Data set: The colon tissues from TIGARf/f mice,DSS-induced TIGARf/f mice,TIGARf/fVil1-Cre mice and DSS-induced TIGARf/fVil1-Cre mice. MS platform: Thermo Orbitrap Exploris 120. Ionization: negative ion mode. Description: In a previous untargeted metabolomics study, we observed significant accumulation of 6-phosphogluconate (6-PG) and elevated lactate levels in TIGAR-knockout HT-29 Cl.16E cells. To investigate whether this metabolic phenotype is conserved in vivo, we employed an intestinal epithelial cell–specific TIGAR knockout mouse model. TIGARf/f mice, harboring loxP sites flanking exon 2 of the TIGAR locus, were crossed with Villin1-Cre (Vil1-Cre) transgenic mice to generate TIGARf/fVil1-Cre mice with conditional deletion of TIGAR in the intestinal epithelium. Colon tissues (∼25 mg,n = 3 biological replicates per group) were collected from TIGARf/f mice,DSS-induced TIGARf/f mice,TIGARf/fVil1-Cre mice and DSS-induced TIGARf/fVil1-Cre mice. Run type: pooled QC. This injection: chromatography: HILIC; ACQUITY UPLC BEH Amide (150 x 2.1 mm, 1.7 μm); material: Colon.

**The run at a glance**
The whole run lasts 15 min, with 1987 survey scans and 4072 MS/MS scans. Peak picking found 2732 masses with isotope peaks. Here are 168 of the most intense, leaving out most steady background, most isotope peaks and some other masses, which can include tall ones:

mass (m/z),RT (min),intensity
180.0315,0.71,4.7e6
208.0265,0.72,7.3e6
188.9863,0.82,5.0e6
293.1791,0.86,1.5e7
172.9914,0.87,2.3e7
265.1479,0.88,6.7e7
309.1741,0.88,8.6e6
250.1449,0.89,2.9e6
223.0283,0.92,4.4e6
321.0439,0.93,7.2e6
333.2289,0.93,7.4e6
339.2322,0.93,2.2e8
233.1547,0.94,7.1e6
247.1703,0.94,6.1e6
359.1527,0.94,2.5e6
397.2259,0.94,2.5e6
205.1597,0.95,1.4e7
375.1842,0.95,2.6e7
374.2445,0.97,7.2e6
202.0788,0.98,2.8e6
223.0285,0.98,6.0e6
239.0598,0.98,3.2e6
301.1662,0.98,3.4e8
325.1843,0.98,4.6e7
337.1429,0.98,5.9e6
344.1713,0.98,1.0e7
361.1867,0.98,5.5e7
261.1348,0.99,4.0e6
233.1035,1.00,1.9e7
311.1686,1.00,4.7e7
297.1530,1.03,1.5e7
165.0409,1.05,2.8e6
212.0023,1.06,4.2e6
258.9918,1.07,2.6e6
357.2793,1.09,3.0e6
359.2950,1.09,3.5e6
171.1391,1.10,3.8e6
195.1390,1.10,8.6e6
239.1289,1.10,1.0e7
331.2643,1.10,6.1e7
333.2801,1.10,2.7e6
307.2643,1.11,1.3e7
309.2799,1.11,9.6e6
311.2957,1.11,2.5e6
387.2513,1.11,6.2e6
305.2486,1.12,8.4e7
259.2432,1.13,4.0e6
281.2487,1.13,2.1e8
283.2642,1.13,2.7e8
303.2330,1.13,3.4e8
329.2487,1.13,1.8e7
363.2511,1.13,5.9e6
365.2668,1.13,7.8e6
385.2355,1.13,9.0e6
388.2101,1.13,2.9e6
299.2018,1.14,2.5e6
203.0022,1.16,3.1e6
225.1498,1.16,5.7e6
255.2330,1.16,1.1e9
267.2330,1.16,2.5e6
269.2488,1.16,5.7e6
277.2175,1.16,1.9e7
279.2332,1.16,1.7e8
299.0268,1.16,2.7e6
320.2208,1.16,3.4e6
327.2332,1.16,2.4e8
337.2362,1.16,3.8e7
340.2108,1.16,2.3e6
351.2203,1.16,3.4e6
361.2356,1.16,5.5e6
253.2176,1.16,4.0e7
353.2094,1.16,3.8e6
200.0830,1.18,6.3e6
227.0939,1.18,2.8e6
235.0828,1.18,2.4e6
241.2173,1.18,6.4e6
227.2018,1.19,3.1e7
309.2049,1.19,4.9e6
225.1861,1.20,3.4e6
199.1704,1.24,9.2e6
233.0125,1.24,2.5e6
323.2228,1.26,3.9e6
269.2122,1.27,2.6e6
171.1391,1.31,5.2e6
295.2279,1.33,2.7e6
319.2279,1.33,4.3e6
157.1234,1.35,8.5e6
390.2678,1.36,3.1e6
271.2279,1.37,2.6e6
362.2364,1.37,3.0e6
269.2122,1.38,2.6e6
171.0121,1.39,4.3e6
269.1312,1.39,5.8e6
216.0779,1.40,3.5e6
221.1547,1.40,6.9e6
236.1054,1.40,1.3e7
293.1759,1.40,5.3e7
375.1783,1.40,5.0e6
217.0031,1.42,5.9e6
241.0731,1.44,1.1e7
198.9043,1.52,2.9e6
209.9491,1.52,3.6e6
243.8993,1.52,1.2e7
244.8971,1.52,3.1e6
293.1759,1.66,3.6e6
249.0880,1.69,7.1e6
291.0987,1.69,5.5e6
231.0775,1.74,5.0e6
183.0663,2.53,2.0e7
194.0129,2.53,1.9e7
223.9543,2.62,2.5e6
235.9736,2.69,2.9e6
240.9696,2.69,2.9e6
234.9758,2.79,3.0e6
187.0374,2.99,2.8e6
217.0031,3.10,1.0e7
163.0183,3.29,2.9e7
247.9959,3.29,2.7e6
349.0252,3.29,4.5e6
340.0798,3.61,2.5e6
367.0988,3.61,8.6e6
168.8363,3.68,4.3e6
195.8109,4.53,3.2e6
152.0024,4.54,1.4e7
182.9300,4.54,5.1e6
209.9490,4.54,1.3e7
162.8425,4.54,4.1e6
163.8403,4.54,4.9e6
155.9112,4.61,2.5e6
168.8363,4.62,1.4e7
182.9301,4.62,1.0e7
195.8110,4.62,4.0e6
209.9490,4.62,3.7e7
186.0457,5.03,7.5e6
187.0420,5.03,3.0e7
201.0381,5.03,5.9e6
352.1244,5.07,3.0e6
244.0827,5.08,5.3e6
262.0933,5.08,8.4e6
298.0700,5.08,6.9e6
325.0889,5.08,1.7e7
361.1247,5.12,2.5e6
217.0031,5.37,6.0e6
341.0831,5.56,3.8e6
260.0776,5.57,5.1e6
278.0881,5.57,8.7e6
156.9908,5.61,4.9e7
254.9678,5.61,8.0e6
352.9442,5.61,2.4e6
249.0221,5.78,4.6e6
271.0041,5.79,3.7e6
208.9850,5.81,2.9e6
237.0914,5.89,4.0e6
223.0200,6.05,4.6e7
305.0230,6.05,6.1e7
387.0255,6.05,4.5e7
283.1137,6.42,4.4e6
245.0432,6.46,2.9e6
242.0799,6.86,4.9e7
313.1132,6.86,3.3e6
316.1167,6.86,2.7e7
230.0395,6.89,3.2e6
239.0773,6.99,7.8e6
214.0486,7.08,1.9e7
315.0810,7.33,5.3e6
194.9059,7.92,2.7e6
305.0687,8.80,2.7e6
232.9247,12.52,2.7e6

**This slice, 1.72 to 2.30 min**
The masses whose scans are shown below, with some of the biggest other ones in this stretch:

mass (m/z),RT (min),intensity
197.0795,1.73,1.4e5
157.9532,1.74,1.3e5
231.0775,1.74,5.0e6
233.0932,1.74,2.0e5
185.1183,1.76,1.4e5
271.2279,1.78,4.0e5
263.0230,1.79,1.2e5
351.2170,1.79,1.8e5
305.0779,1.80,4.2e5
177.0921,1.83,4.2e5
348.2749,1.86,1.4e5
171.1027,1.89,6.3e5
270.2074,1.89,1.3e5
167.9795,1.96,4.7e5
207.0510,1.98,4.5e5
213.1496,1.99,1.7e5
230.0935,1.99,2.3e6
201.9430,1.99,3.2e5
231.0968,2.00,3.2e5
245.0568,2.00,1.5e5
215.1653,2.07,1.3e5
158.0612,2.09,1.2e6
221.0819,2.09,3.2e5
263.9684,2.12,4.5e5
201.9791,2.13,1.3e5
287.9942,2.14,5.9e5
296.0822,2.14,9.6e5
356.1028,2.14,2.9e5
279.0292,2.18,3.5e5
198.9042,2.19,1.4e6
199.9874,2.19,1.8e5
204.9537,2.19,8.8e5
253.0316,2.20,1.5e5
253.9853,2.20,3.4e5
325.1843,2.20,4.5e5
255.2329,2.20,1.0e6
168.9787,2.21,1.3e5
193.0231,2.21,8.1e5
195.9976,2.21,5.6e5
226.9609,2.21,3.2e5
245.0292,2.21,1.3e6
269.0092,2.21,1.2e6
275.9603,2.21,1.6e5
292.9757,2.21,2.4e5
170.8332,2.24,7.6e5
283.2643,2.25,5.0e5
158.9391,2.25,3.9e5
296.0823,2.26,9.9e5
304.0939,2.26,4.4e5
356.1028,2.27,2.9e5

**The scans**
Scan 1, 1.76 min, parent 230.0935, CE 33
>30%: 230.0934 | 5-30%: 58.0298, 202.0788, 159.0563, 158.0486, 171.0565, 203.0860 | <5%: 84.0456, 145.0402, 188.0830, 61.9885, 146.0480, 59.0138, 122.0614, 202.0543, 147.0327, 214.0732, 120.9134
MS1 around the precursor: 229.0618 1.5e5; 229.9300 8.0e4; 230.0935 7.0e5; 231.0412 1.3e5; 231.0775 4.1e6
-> C12H12N3O2-; most likely C12H13N3O2 as [M-H]-. No structure assigned. Estimated probability 0.98.
Assigned peaks: 58.0298: C2H4NO-; 59.0138: C2H3O2-; 84.0456: C4H6NO-; 145.0402: C8H5N2O- (C4H7NO lost); 158.0486: C9H6N2O-•; 159.0563: C9H7N2O- (C3H5NO lost); 171.0565: C10H7N2O- (C2H5NO lost); 188.0830: C10H10N3O- (C2H2O lost); 230.0934: C12H12N3O2- precursor
Ranked candidates for C12H13N3O2 [M-H]-: CC(=O)NCCc1c[nH]c2ccc(N=O)cc12 (in silico): 9%; CC(=O)NC1Cc2cccc3[nH]c(=O)n(c23)C1: 4%; none of these: 87%

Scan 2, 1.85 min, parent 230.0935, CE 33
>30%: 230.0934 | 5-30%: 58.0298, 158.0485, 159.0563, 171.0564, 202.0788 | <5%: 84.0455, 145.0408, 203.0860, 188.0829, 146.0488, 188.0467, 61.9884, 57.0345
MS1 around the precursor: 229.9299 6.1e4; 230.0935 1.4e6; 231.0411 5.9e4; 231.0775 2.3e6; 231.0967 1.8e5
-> C12H12N3O2-; most likely C12H13N3O2 as [M-H]-. No structure assigned. Estimated probability 0.98.
Assigned peaks: 58.0298: C2H4NO-; 84.0455: C4H6NO-; 145.0408: C8H5N2O- (C4H7NO lost); 158.0485: C9H6N2O-•; 159.0563: C9H7N2O- (C3H5NO lost); 171.0564: C10H7N2O- (C2H5NO lost); 188.0467: C9H6N3O2- (C3H6 lost); 188.0829: C10H10N3O- (C2H2O lost); 230.0934: C12H12N3O2- precursor
Ranked candidates for C12H13N3O2 [M-H]-: CC(=O)NCCc1c[nH]c2ccc(N=O)cc12 (in silico): 9%; CC(=O)NC1Cc2cccc3[nH]c(=O)n(c23)C1: 4%; none of these: 87%

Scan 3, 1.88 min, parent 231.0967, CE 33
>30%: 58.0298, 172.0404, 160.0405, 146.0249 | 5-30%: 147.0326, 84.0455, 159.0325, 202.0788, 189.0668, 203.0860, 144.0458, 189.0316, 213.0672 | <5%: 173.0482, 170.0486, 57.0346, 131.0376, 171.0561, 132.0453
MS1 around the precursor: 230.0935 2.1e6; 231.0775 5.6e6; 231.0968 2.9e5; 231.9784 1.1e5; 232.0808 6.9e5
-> C12H12N3O2-; most likely C12H13N3O2 as [M-H]-. No structure assigned. The selected precursor is its M+1 isotope peak. Estimated probability 0.91. The spectrum may be mixed.

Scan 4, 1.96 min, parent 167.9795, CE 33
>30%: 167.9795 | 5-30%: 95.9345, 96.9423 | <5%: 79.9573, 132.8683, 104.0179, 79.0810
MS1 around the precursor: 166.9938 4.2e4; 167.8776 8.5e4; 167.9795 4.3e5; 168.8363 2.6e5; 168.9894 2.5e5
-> Tentative composition C3H6NO3S2-. Estimated probability 0.84.
Assigned peaks: 96.9423: HO2S2- (C3H5NO lost); 104.0179: C3H6NOS- (O2S lost); 167.9795: C3H6NO3S2- precursor
Ranked candidates for C3H7NO3S2 [M-H]-: 3-hydroxysulfonothioyloxyprop-1-en-1-amine, NC=CCOS(=O)(O)=S: 14%; 1-hydroxysulfonothioyloxyprop-2-en-1-amine, C=CC(N)OS(=O)(O)=S: 5%; dimethylamino(sulfanylidene)methanesulfonic acid, CN(C)C(=S)S(=O)(=O)O: 5%; 3-hydroxysulfonothioylpropanamide, NC(=O)CCS(=O)(O)=S: 5%; none of these: 71%

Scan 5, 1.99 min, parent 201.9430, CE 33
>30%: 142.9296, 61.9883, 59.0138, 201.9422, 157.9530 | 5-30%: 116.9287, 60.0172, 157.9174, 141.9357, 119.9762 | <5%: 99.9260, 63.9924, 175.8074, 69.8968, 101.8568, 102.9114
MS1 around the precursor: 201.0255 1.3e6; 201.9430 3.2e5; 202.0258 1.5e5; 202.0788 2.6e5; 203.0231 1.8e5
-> Precursor loses CO2 to 157.9530. The spectrum may be mixed.

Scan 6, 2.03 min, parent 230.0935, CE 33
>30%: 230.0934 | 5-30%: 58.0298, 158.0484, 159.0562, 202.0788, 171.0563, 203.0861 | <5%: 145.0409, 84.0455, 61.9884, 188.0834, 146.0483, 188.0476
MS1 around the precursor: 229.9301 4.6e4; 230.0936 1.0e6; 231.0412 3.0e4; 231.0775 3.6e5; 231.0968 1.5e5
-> The ion is C12H12N3O2-. Estimated probability 1.00.
Assigned peaks: 58.0298: C2H4NO-; 84.0455: C4H6NO-; 145.0409: C8H5N2O- (C4H7NO lost); 158.0484: C9H6N2O-•; 159.0562: C9H7N2O- (C3H5NO lost); 171.0563: C10H7N2O- (C2H5NO lost); 188.0834: C10H10N3O- (C2H2O lost); 230.0934: C12H12N3O2- precursor

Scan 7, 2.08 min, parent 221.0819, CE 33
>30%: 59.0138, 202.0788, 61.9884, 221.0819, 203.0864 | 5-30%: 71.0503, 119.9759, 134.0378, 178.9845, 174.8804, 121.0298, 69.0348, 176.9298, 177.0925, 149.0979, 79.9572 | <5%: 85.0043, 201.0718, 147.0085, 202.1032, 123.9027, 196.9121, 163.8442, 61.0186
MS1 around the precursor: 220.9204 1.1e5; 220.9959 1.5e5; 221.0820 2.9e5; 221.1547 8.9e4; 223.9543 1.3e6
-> The ion is C12H13O4-. The spectrum may be mixed.

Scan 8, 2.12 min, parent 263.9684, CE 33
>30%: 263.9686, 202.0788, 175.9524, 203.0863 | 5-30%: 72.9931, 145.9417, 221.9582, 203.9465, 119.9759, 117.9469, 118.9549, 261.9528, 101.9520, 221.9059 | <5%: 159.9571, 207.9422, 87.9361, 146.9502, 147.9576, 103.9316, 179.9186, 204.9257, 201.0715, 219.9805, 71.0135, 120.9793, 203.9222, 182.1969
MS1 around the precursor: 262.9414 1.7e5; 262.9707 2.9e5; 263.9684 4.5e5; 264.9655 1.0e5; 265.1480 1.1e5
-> Precursor loses C2H2O to 221.9582, C2H4O2 to 203.9465. Small ions: 72.9931 C2HO3-.

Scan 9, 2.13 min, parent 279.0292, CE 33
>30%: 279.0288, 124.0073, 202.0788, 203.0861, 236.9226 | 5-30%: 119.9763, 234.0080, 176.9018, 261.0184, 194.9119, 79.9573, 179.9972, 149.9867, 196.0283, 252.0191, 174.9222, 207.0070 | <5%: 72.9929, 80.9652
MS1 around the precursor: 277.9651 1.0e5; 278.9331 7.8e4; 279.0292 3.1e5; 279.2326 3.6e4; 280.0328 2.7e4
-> Tentative composition C8H11N2O7S-.

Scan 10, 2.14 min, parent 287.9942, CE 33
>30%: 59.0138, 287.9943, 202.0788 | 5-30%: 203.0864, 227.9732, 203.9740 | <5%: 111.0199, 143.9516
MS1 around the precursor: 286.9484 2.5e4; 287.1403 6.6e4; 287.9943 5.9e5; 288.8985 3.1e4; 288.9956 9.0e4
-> Precursor loses C2H4O2 to 227.9732. Small ions: 59.0138 C2H3O2-.

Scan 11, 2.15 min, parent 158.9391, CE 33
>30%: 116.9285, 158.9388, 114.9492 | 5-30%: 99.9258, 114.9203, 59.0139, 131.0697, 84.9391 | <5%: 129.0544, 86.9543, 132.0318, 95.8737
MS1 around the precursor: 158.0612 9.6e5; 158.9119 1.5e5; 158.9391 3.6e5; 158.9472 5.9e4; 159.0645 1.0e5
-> Reads as inorganic or metal-containing ion. Estimated probability 0.80.

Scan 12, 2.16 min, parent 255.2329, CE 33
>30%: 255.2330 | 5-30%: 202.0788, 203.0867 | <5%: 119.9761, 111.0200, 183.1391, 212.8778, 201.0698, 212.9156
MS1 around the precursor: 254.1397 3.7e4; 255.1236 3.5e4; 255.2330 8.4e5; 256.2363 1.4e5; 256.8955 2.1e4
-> C16H31O2-; most likely C16H32O2 as [M-H]-. No structure assigned.

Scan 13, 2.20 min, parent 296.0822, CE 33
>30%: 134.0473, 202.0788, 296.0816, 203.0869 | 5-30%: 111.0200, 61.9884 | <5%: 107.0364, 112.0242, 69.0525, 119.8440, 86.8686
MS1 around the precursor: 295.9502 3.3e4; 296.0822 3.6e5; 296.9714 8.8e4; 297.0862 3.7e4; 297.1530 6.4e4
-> The ion is C11H14N5O3S-. Estimated probability 1.00.
Assigned peaks: 111.0200: C4H3N2O2-; 134.0473: C5H4N5-; 296.0816: C11H14N5O3S- precursor

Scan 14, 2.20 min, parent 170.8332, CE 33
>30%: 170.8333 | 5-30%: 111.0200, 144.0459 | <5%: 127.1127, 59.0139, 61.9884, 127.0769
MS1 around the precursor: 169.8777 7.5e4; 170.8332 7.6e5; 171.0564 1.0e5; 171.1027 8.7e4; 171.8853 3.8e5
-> No confident match or formula.

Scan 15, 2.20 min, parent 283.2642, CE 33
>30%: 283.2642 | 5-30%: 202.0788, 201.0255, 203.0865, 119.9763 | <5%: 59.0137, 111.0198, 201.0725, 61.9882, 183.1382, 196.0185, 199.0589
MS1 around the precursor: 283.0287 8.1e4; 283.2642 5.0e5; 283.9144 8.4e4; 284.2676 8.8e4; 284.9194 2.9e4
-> C18H35O2-; most likely C18H36O2 as [M-H]-. No structure assigned.

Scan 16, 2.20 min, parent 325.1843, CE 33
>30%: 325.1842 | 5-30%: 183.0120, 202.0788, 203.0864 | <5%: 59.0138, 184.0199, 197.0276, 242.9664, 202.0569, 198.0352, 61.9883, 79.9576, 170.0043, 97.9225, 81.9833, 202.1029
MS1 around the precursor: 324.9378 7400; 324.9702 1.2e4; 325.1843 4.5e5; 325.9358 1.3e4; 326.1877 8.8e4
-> Tentatively 4-dodecan-3-ylbenzenesulfonic acid, CCCCCCCCCC(CC)c1ccc(S(=O)(=O)O)cc1 or a related isomer (C18H30O3S, [M-H]-). Estimated probability 0.50. Likely class: Benzene and substituted derivatives.
Assigned peaks: 59.0138: C2H3O2-; 183.0120: C8H7O3S-; 197.0276: C9H9O3S-; 325.1842: C18H29O3S- precursor
Ranked candidates for C18H30O3S [M-H]-: 4-dodecan-3-ylbenzenesulfonic acid, CCCCCCCCCC(CC)c1ccc(S(=O)(=O)O)cc1: 7%; Dodecylbenzenesulfonic acid, CCCCCCCCCCCCc1ccc(S(=O)(=O)O)cc1: 7%; 2-dodecylbenzenesulfonic acid, CCCCCCCCCCCCc1ccccc1S(=O)(=O)O: 7%; 4-dodecan-4-ylbenzenesulfonic acid, CCCCCCCCC(CCC)c1ccc(S(=O)(=O)O)cc1: 4%; 4-dodecan-6-ylbenzenesulfonic acid, CCCCCCC(CCCCC)c1ccc(S(=O)(=O)O)cc1: 4%; none of these: 71%

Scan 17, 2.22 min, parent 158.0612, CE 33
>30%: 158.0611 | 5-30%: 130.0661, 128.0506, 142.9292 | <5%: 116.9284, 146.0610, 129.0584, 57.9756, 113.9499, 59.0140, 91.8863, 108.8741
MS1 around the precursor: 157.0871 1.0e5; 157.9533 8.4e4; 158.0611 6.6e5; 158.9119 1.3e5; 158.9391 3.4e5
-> Tentatively Indole-3-acetaldehyde, O=CCc1c[nH]c2ccccc12 or a related isomer (C10H9NO, [M-H]-). Estimated probability 0.62.
Assigned peaks: 128.0506: C9H6N- (CH2O lost); 130.0661: C9H8N- (CO lost); 158.0611: C10H8NO- precursor
Ranked candidates for C10H9NO [M-H]-: Indole-3-acetaldehyde, O=CCc1c[nH]c2ccccc12: 46%; none of these: 54%

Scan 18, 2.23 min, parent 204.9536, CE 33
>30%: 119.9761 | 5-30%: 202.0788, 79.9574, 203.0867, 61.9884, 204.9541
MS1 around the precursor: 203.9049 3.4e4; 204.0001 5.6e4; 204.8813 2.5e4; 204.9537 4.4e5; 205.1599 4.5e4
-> Reads as inorganic or metal-containing ion. Estimated probability 0.80.

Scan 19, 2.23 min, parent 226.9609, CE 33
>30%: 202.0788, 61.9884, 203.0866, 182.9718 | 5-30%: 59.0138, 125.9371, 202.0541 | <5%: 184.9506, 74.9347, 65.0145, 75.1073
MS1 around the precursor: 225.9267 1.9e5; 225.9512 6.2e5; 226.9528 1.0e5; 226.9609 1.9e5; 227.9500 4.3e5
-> Precursor loses CO2 to 182.9718. Small ions: 59.0138 C2H3O2-. The spectrum may be mixed.

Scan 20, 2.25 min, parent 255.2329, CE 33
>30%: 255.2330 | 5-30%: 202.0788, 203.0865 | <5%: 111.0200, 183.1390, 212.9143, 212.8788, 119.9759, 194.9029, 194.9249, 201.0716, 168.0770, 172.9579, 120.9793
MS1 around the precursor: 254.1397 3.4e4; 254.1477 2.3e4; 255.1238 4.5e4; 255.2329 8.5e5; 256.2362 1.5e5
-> C16H31O2-; most likely C16H32O2 as [M-H]-. No structure assigned.

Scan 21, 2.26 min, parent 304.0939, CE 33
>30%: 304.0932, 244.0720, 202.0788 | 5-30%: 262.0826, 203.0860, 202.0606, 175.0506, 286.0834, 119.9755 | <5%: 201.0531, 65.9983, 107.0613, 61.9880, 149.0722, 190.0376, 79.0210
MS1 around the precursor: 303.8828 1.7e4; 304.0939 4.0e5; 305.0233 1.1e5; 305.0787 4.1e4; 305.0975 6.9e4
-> Tentative composition C14H14N3O5-.

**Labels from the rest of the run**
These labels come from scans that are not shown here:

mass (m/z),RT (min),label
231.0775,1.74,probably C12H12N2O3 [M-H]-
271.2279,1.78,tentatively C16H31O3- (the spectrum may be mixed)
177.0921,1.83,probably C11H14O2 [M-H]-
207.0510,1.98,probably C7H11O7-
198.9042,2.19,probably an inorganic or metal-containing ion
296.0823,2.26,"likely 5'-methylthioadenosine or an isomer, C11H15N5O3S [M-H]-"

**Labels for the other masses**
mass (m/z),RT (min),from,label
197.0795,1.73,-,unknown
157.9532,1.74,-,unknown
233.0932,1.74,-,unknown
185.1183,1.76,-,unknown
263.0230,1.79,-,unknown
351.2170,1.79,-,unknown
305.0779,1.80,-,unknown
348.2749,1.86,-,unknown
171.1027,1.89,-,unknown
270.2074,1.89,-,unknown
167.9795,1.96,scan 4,tentatively C3H6NO3S2-
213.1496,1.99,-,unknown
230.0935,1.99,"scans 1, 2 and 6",probably C12H13N3O2 [M-H]-
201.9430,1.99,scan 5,unknown
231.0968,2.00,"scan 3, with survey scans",probably an isotope peak of 230.0935
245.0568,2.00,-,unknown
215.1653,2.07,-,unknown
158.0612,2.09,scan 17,"tentatively Indole-3-acetaldehyde or an isomer, C10H9NO [M-H]-"
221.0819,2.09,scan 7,probably C12H13O4- (the spectrum may be mixed)
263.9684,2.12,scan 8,unknown
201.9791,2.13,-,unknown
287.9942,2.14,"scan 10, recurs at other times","unknown (perhaps background, or a peak's tail)"
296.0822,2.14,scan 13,C11H14N5O3S-
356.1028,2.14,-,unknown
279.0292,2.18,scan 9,tentatively C8H11N2O7S-
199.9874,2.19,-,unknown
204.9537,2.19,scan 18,probably an inorganic or metal-containing ion
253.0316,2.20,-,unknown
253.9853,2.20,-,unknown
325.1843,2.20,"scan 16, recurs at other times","tentatively 4-dodecan-3-ylbenzenesulfonic acid or an isomer, C18H30O3S [M-H]-, usually a lab contaminant (perhaps background, or a peak's tail)"
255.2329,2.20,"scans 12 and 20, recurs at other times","probably C16H32O2 [M-H]- (perhaps background, or a peak's tail)"
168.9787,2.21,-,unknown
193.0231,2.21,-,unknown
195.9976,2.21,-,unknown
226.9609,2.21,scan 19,unknown
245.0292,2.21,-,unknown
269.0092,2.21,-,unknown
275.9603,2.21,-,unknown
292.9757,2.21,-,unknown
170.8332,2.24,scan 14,unknown
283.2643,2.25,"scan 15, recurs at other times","probably C18H36O2 [M-H]- (perhaps background, or a peak's tail)"
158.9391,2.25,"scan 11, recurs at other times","probably an inorganic or metal-containing ion (perhaps background, or a peak's tail)"
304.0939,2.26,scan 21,tentatively C14H14N3O5-
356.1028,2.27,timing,probably [M+CH3COO]- of the molecule that gives 296.0823 (likely 5'-methylthioadenosine or an isomer)

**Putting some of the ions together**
- At 2.26 min, 2 masses probably come from one molecule, likely 5'-methylthioadenosine or an isomer (C11H15N5O3S): 296.0823 [M-H]- and 356.1028 [M+CH3COO]-.